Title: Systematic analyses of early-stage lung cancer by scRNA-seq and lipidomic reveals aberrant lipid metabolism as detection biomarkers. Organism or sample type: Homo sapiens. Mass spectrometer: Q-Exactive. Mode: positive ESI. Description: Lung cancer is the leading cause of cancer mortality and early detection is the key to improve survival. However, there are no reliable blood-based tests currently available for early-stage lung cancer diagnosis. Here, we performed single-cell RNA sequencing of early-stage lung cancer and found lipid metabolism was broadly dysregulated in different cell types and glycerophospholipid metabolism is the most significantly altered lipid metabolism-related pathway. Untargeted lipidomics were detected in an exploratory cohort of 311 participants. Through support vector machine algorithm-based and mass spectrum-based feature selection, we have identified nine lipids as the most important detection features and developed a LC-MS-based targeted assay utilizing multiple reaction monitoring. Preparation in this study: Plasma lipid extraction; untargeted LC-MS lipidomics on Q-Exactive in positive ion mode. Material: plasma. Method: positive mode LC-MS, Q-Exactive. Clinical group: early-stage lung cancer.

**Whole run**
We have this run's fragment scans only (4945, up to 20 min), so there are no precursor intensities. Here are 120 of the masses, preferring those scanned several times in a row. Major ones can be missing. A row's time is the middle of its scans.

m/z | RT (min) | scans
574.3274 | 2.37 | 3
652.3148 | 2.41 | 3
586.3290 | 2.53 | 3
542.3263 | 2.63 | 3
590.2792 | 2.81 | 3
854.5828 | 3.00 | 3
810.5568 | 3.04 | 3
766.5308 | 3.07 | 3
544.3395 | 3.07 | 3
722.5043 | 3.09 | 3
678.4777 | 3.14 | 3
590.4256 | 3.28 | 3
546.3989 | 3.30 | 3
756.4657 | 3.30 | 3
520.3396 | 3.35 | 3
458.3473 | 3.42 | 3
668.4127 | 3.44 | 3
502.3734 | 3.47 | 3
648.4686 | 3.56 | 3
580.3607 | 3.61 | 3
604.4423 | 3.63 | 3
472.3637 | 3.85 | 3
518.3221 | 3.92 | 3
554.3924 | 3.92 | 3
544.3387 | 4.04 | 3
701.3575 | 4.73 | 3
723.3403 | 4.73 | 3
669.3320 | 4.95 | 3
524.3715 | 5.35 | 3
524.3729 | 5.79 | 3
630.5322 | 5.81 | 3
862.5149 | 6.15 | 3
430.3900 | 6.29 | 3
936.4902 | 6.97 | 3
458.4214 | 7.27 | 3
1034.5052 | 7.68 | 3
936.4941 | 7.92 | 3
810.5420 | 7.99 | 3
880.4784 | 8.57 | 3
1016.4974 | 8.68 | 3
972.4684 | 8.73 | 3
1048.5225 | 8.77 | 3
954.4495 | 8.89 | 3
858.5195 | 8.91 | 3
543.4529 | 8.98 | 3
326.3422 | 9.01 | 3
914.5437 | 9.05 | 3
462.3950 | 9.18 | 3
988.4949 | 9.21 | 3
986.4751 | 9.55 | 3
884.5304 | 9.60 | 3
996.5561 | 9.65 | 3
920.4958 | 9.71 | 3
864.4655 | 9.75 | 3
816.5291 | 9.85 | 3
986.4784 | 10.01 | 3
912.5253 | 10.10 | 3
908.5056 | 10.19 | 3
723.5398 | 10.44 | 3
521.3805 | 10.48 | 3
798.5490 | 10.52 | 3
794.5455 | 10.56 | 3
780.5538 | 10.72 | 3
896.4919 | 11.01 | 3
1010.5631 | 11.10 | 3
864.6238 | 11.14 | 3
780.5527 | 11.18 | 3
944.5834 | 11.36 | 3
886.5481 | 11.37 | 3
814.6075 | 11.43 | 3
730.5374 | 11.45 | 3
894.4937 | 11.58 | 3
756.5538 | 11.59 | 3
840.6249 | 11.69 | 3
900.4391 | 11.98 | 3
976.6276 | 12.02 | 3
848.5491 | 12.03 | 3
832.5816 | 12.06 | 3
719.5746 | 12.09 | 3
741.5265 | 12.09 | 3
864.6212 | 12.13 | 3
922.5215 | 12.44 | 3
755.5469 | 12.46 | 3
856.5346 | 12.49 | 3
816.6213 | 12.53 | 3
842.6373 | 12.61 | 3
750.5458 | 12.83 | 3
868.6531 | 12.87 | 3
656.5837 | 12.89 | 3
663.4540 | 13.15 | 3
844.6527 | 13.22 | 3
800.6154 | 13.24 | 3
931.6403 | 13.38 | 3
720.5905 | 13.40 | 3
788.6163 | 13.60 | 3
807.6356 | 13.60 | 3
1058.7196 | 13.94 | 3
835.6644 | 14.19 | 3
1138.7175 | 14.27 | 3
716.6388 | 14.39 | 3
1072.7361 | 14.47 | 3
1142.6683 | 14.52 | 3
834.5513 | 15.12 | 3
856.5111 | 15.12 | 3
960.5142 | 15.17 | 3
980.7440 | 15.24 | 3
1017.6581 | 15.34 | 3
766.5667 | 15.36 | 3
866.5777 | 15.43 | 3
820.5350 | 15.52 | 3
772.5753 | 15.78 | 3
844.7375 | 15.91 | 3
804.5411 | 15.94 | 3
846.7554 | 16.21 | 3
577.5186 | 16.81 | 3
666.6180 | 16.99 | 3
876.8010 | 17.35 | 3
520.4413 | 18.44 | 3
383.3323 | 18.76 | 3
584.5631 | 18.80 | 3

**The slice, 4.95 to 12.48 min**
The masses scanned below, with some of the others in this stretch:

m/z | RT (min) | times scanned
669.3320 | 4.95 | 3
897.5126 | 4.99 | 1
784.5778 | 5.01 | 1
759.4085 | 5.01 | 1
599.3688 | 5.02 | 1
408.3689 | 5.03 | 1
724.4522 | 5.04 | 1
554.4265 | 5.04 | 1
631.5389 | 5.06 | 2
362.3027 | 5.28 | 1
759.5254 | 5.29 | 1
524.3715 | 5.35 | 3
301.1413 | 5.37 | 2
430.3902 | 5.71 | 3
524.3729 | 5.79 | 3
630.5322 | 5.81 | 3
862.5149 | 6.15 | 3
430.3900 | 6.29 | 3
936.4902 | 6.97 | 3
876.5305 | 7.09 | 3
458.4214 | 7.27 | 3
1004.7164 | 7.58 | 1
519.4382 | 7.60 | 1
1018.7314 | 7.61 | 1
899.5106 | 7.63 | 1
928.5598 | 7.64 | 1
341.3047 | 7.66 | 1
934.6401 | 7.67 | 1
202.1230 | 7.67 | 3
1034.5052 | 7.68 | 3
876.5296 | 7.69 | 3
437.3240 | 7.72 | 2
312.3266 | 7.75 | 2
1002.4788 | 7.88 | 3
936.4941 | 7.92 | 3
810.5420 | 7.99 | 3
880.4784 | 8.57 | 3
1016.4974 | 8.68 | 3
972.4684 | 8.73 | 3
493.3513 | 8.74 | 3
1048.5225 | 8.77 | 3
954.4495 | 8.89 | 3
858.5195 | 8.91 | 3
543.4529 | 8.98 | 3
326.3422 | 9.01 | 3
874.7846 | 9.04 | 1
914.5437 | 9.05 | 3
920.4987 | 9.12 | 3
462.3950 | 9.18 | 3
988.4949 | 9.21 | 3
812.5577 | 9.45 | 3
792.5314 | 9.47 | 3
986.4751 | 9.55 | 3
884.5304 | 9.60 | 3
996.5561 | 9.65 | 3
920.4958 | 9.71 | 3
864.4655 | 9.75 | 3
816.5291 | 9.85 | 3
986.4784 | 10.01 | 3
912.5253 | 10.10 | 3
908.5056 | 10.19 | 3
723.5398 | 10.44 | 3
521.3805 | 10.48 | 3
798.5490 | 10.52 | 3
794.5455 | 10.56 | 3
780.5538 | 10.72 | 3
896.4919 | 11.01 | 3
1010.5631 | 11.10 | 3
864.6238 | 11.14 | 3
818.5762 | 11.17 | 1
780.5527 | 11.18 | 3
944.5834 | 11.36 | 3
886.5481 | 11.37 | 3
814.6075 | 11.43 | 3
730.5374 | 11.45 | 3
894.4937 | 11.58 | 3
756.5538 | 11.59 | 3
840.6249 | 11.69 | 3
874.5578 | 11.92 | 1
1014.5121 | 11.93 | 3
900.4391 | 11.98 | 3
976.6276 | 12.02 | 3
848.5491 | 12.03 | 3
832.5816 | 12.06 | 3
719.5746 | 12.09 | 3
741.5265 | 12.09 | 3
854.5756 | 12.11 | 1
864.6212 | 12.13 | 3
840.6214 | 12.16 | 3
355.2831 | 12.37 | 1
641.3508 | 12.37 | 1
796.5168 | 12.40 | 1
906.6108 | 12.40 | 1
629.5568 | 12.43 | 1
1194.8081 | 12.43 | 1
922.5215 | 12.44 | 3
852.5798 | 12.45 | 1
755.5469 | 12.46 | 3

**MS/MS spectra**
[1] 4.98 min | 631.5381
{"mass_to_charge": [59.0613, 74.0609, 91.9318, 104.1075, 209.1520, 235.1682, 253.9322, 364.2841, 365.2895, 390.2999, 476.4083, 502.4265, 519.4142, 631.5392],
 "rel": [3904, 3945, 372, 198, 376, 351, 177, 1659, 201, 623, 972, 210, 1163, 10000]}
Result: Low-mass fragments fit 104.1075 C5H14NO+, 74.0609 C3H8NO+, 59.0613 C2H7N2+. Ranked ion formulas (unconfirmed): C39H71N2O4+, score 0.11.

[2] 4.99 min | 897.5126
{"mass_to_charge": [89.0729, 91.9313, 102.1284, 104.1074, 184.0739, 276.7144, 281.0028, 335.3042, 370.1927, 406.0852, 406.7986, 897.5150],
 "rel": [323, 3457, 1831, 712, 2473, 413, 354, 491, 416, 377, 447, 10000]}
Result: Low-mass fragments fit 104.1074 C5H14NO+, 102.1284 C6H16N+. Commonly read as 104.1074 (choline), though other structures fit.

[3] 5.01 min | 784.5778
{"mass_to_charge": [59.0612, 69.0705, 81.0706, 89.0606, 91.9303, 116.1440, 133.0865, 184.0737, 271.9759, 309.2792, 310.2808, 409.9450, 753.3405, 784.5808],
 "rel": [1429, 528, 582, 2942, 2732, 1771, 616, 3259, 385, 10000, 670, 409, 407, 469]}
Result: Low-mass fragments fit 116.1440 C7H18N+, 89.0606 C4H9O2+, 81.0706 C6H9+, 69.0705 C5H9+, 59.0612 C2H7N2+. Commonly read as 89.0606 (polyethylene glycol unit), though other structures fit.

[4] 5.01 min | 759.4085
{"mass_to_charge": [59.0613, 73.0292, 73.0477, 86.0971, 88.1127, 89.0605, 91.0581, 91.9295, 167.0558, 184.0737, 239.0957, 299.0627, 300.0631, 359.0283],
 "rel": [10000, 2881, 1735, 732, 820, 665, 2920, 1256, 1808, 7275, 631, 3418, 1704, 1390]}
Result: Low-mass fragments fit 89.0605 C4H9O2+, 88.1127 C5H14N+, 86.0971 C5H12N+, 73.0292 C3H5O2+, 59.0613 C2H7N2+.

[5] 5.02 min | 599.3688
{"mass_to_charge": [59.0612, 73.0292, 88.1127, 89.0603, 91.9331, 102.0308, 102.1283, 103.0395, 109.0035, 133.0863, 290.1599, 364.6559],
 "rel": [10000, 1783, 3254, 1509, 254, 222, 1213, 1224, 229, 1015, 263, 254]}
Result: Low-mass fragments fit 103.0395 C4H7O3+, 102.1283 C6H16N+, 89.0603 C4H9O2+, 88.1127 C5H14N+, 73.0292 C3H5O2+, 59.0612 C2H7N2+. Commonly read as 89.0603 (polyethylene glycol unit), though other structures fit.

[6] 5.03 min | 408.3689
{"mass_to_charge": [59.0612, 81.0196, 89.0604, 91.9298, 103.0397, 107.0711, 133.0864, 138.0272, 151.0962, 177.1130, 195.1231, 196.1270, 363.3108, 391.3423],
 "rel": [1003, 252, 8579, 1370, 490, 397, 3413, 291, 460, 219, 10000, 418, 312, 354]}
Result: [M+NH4]+ of C22H46O5; a weak lead is 2-[2-[2-(2-tetradecoxyethoxy)ethoxy]ethoxy]ethanol, CCCCCCCCCCCCCCOCCOCCOCCOCCO or something close to it. (p = 0.62).
Assigned peaks: 103.0397 C4H7O3+; 151.0962 C6H15O4+; 195.1231 C8H19O5+

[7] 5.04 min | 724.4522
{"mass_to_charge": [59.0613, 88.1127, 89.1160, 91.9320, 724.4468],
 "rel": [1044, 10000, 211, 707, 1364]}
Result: Low-mass fragments fit 88.1127 C5H14N+, 59.0613 C2H7N2+.

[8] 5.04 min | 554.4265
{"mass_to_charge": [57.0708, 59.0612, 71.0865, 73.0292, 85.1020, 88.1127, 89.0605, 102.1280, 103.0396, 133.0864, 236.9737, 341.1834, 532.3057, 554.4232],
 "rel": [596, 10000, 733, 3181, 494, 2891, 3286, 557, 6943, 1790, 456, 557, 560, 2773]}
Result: Low-mass fragments fit 103.0396 C4H7O3+, 102.1280 C6H16N+, 89.0605 C4H9O2+, 88.1127 C5H14N+, 73.0292 C3H5O2+, 71.0865 C5H11+, 59.0612 C2H7N2+, 57.0708 C4H9+. Commonly read as 89.0605 (polyethylene glycol unit), though other structures fit.

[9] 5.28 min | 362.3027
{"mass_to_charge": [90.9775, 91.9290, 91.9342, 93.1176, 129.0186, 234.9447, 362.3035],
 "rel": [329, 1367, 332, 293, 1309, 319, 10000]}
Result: Ion formula probably C21H41NNaO2+. This ion alone may not settle the call.

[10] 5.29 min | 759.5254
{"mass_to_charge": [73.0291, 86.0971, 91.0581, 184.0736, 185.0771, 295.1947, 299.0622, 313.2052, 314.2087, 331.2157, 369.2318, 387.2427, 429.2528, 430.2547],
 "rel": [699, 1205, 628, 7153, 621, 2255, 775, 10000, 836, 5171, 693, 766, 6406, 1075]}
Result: Low-mass fragments fit 86.0971 C5H12N+, 73.0291 C3H5O2+.

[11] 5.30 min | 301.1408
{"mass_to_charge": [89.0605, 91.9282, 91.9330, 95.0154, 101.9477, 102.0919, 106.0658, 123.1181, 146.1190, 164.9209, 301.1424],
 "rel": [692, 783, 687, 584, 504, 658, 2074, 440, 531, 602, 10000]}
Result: Low-mass fragments fit 123.1181 C9H15+, 106.0658 C7H8N+, 89.0605 C4H9O2+. Commonly read as 89.0605 (polyethylene glycol unit), though other structures fit.

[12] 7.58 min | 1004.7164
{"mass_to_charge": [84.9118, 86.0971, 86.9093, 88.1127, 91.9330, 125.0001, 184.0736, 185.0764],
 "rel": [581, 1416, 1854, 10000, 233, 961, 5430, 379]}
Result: Low-mass fragments fit 88.1127 C5H14N+, 86.0971 C5H12N+.

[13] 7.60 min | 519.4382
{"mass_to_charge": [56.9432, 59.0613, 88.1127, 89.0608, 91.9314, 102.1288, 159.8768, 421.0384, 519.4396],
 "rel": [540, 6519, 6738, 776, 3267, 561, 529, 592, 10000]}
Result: Ion formula C31H60NaO4+; adduct and structure open. This ion alone may not settle the call. Some main peaks are unassigned, so the spectrum may be mixed.

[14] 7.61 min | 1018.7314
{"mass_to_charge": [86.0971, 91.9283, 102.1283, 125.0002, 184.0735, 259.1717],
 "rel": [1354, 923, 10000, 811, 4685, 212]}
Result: Low-mass fragments fit 102.1283 C6H16N+, 86.0971 C5H12N+.

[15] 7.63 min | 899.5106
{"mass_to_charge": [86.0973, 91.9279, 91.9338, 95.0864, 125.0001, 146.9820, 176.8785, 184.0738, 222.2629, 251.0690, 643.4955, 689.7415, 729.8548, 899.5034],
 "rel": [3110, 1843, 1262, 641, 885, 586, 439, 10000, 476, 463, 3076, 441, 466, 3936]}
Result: Low-mass fragments fit 95.0864 C7H11+, 86.0973 C5H12N+.

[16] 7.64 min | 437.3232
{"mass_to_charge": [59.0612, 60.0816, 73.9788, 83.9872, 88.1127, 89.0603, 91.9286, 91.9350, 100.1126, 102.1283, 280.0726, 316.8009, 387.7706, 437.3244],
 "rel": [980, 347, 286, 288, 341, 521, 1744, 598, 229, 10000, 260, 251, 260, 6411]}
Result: Low-mass fragments fit 102.1283 C6H16N+, 89.0603 C4H9O2+, 59.0612 C2H7N2+.

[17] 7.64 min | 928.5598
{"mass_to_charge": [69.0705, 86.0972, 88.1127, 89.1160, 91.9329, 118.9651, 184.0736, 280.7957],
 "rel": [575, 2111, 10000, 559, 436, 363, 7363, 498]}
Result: Low-mass fragments fit 88.1127 C5H14N+, 86.0972 C5H12N+, 69.0705 C5H9+.

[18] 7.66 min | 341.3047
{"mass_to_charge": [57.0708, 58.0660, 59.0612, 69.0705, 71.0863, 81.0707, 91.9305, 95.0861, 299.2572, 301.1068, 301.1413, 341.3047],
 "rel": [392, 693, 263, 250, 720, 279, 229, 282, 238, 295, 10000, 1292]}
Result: Ion formula C21H41O3+; adduct and structure open. Some main peaks are unassigned, so the spectrum may be mixed.

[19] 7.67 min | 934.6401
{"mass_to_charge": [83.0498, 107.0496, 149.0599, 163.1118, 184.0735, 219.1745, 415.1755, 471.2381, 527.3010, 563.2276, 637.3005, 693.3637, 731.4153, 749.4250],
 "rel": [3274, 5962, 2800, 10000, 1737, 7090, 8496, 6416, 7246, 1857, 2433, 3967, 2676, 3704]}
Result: [M+NH4]+ of C56H84O10, probably CC(C)(C)c1cc(CCC(=O)OCC(CO)(COC(=O)CCc2cc(C(C)(C)C)c(O)c(C(C)(C)C)c2)COC(=O)CCc2cc(C(C)(C)C)c(O)c(C(C)(C)C)c2)cc(C(C)(C)C)c1O. (p = 0.75).
Assigned peaks: 83.0498 C5H7O+; 107.0496 C7H7O+ hydroxybenzyl; 149.0599 C9H9O2+; 163.1118 C11H15O+; 219.1745 C15H23O+; 415.1755 C23H27O7+; 527.3010 C31H43O7+; 637.3005 C36H45O10+; 693.3637 C40H53O10+; 749.4250 C44H61O10+
Structure candidates for C56H84O10 [M+NH4]+, most likely first: CC(C)(C)c1cc(CCC(=O)OCC(CO)(COC(=O)CCc2cc(C(C)(C)C)c(O)c(C(C)(C)C)c2)COC(=O)CCc2cc(C(C)(C)C)c(O)c(C(C)(C)C)c2)cc(C(C)(C)C)c1O 75%; other 25%

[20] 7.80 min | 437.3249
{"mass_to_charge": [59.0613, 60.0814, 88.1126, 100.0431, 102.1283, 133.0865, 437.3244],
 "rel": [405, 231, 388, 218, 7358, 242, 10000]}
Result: Low-mass fragments fit 102.1283 C6H16N+, 88.1126 C5H14N+, 59.0613 C2H7N2+.

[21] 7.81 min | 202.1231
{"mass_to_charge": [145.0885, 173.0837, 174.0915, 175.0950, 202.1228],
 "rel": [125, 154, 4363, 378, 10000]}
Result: Tentatively 6-ethoxy-2,4-dimethylquinoline, CCOc1ccc2nc(C)cc(C)c2c1 (C13H15NO, [M+H]+). (p = 0.66).
Assigned peaks: 174.0915 C11H12NO+; 202.1228 C13H16NO+ (precursor)
Structure candidates for C13H15NO [M+H]+, most likely first: 6-ethoxy-2,4-dimethylquinoline, CCOc1ccc2nc(C)cc(C)c2c1 66%; other 34%

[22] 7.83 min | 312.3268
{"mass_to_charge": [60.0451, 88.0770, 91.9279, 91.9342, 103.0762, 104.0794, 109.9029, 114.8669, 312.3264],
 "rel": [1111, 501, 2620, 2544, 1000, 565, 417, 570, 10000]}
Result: Ion formula C20H42NO+; adduct and structure open. A better scan would help confirm this.

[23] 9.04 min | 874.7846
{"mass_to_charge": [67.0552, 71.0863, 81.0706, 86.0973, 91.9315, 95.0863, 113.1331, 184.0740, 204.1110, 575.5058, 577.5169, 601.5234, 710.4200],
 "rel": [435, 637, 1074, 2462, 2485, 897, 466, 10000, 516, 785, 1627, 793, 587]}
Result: Low-mass fragments fit 95.0863 C7H11+, 86.0973 C5H12N+, 81.0706 C6H9+, 71.0863 C5H11+.

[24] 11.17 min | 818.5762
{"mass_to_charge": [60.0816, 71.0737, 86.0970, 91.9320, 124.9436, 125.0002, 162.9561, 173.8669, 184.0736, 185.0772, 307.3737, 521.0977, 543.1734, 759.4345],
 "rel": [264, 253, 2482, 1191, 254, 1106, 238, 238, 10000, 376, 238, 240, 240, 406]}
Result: C47H81NO8P+; most likely C47H80NO8P as [M+H]+. No structure assigned. (p = 0.91).
Assigned peaks: 86.0970 C5H12N+; 125.0002 C2H6O4P+; 184.0736 C5H15NO4P+

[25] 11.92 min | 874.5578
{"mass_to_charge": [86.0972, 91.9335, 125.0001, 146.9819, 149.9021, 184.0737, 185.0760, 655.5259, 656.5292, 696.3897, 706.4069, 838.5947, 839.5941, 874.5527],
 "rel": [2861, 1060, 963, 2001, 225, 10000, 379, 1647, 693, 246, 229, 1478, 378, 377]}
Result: Ion formula C47H82NNaO10P+; adduct and structure open. This ion alone may not settle the call. (p = 0.96).
Assigned peaks: 86.0972 C5H12N+; 146.9819 C2H5NaO4P+; 874.5527 C47H82NNaO10P+ (precursor)

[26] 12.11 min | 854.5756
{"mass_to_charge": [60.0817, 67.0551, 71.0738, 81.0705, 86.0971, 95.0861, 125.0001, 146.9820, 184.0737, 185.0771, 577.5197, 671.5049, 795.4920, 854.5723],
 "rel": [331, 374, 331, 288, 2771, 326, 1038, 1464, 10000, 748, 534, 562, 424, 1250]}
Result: Lipid PC 42:10 (C50H80NO8P, [M+H]+); chains and positions are not fixed. (p = 0.95).
Assigned peaks: 86.0971 C5H12N+; 125.0001 C2H6O4P+; 184.0737 C5H15NO4P+; 577.5197 C37H69O4+; 854.5723 C50H81NO8P+ (precursor)

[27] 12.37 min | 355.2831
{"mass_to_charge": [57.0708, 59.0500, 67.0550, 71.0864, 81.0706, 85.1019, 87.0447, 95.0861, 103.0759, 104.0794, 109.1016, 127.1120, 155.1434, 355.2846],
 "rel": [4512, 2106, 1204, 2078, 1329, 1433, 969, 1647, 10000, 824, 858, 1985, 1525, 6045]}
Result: Ion formula C21H39O4+; adduct and structure open. A better scan would help confirm this. (p = 0.96).
Assigned peaks: 57.0708 C4H9+; 59.0500 C3H7O+; 67.0550 C5H7+; 71.0864 C5H11+; 81.0706 C6H9+; 85.1019 C6H13+; 87.0447 C4H7O2+; 95.0861 C7H11+; 103.0759 C5H11O2+; 109.1016 C8H13+; 127.1120 C8H15O+; 155.1434 C10H19O+; 355.2846 C21H39O4+ (precursor)

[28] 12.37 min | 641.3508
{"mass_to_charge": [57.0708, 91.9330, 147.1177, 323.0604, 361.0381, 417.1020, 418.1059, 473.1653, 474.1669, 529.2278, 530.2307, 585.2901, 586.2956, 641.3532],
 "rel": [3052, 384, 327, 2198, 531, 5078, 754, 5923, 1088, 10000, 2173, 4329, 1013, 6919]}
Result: Precursor loses C4H8 to 585.2901. Low-mass fragments fit 57.0708 C4H9+.

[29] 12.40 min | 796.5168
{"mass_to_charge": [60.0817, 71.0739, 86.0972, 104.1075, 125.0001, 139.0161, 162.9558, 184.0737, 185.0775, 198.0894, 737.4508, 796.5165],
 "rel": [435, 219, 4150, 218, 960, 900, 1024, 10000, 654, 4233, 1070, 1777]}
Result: Precursor loses C3H9N to 737.4508. Low-mass fragments fit 86.0972 C5H12N+.

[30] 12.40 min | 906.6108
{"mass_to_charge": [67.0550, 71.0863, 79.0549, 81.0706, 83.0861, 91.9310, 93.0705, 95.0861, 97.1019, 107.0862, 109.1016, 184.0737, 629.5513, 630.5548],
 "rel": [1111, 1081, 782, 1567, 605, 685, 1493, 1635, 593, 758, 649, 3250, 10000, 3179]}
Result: Ion formula C47H89NO13P+; adduct and structure open. A better scan would help confirm this. (p = 0.96).
Assigned peaks: 67.0550 C5H7+; 71.0863 C5H11+; 79.0549 C6H7+; 81.0706 C6H9+; 83.0861 C6H11+; 93.0705 C7H9+; 95.0861 C7H11+; 97.1019 C7H13+; 107.0862 C8H11+; 109.1016 C8H13+; 184.0737 C5H15NO4P+; 629.5513 C41H73O4+

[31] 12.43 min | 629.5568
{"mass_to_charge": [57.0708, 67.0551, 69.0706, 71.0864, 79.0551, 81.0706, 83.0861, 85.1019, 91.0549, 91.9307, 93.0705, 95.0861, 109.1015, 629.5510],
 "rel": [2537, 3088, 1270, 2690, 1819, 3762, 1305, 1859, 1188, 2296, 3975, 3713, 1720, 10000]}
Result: Low-mass fragments fit 109.1015 C8H13+, 95.0861 C7H11+, 93.0705 C7H9+, 91.0549 C7H7+, 85.1019 C6H13+, 83.0861 C6H11+, 81.0706 C6H9+, 79.0551 C6H7+, 71.0864 C5H11+, 69.0706 C5H9+, 67.0551 C5H7+, 57.0708 C4H9+. Commonly read as 91.0549 (benzyl or tropylium), though other structures fit.

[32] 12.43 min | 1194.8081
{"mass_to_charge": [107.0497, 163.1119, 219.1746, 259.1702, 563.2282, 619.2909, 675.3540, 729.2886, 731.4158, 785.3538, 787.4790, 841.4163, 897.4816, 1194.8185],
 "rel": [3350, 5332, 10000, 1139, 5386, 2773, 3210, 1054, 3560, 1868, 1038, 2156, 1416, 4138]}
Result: Tentatively Antioxidant 1010, CC(C)(C)c1cc(CCC(=O)OCC(COC(=O)CCc2cc(C(C)(C)C)c(O)c(C(C)(C)C)c2)(COC(=O)CCc2cc(C(C)(C)C)c(O)c(C(C)(C)C)c2)COC(=O)CCc2cc(C(C)(C)C)c(O)c(C(C)(C)C)c2)cc(C(C)(C)C)c1O (C73H108O12, [M+NH4]+). This ion alone may not settle the call. (p = 0.60).
Assigned peaks: 107.0497 C7H7O+; 163.1119 C11H15O+; 219.1746 C15H23O+; 259.1702 C17H23O2+; 675.3540 C40H51O9+; 729.2886 C41H45O12+; 731.4158 C44H59O9+; 785.3538 C45H53O12+; 787.4790 C48H67O9+; 841.4163 C49H61O12+; 897.4816 C53H69O12+; 1194.8185 C73H112NO12+ (precursor)

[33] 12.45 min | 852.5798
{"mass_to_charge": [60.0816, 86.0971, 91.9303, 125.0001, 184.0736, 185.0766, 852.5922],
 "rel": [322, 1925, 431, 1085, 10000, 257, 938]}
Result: Ion formula probably C47H83NO10P+. A better scan would help confirm this. (p = 0.68).
Assigned peaks: 86.0971 C5H12N+; 125.0001 C2H6O4P+; 184.0736 C5H15NO4P+
Structure candidates for C47H82NO10P [M+H]+, most likely first: CCCCCCCC(=O)OCC(COP(=O)([O-])OCC[N+](C)(C)C)OC(=O)CCC(=O)OC1CCC2(C)C(=CCC3C2CCC2(C)C(C(C)CCCC(C)C)CCC32)C1 5%; CCCCCCCC(=O)OC(COC(=O)CCC(=O)OC1CCC2(C)C(=CCC3C2CCC2(C)C(C(C)CCCC(C)C)CCC32)C1)COP(=O)([O-])OCC[N+](C)(C)C 3%; other 92%

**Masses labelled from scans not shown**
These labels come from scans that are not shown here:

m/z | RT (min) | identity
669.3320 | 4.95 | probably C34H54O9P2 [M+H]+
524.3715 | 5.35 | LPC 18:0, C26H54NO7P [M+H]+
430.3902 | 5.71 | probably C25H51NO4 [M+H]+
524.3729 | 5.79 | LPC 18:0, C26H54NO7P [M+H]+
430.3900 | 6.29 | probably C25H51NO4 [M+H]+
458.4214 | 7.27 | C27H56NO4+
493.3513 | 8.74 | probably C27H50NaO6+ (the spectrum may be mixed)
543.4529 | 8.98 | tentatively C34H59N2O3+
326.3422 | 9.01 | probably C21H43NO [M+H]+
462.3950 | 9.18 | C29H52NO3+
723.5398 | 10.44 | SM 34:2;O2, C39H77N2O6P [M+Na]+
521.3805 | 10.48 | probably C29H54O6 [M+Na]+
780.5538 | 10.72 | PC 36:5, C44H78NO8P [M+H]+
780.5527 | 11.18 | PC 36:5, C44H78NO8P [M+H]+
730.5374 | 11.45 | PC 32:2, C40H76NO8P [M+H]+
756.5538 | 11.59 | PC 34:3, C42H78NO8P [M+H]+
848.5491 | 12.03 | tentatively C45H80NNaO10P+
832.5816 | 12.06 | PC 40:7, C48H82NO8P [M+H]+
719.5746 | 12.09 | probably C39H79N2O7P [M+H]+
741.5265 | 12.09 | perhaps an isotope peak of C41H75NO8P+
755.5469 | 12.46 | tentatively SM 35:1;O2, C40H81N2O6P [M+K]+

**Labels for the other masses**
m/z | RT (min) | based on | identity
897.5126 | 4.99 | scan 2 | not assigned
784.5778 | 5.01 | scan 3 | not assigned
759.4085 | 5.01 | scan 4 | not assigned
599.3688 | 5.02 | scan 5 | not assigned
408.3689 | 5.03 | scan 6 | tentatively 2-[2-[2-(2-tetradecoxyethoxy)ethoxy]ethoxy]ethanol or an isomer, C22H46O5 [M+NH4]+, usually a lab contaminant
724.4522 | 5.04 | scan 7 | not assigned
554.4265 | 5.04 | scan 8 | not assigned
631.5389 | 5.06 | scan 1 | not assigned
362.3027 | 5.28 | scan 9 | tentatively C21H41NNaO2+
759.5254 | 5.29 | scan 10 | not assigned
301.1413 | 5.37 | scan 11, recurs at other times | not assigned (perhaps background, or a peak's tail)
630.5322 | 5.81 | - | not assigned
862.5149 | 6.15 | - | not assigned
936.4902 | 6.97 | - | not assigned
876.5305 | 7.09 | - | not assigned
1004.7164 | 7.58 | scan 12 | not assigned
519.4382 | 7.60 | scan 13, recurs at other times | probably C31H60NaO4+ (the spectrum may be mixed) (perhaps background, or a peak's tail)
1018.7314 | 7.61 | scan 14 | not assigned
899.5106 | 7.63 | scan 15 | not assigned
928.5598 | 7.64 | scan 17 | not assigned
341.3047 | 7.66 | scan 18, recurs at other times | probably C21H41O3+ (the spectrum may be mixed) (perhaps background, or a peak's tail)
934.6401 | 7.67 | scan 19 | likely CC(C)(C)c1cc(CCC(=O)OCC(CO)(COC(=O)CCc2cc(C(C)(C)C)c(O)c(C(C)(C)C)c2)COC(=O)CCc2cc(C(C)(C)C)c(O)c(C(C)(C)C)c2)cc(C(C)(C)C)c1O, C56H84O10 [M+NH4]+, usually a lab contaminant
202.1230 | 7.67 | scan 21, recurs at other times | tentatively 6-ethoxy-2,4-dimethylquinoline, C13H15NO [M+H]+ (perhaps background, or a peak's tail)
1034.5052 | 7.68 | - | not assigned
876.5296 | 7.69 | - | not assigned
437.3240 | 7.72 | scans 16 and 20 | not assigned
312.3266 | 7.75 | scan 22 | probably C20H42NO+
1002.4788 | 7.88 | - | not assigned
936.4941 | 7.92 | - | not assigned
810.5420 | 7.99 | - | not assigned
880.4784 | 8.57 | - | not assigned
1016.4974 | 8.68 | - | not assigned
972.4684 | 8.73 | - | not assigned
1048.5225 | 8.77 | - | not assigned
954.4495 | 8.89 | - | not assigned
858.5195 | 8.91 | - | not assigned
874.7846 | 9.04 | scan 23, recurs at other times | not assigned (perhaps background, or a peak's tail)
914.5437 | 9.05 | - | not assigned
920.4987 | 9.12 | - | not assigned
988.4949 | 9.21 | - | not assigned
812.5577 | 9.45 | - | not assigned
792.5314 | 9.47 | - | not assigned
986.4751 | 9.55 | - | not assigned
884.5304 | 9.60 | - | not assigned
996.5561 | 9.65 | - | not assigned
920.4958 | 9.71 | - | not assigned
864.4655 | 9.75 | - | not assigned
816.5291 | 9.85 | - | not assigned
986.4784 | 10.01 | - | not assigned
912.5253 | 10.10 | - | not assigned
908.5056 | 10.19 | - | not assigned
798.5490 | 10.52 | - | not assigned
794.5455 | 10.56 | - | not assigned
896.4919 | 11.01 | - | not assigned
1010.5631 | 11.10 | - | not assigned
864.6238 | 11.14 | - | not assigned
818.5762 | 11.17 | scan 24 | probably C47H80NO8P [M+H]+
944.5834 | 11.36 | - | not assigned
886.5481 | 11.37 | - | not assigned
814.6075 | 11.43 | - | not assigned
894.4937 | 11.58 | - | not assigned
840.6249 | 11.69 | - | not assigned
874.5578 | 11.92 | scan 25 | probably C47H82NNaO10P+
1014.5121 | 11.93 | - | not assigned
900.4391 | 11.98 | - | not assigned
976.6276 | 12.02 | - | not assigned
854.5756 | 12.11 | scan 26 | PC 42:10, C50H80NO8P [M+H]+
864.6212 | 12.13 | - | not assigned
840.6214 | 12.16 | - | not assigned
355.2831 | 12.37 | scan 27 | probably C21H39O4+
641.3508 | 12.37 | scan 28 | not assigned
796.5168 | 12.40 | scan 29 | not assigned
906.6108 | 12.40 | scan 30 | probably C47H89NO13P+
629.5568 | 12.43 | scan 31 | not assigned
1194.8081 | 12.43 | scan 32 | tentatively Antioxidant 1010, C73H108O12 [M+NH4]+, usually a lab contaminant
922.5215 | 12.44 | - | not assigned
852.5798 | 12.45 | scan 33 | tentatively C47H83NO10P+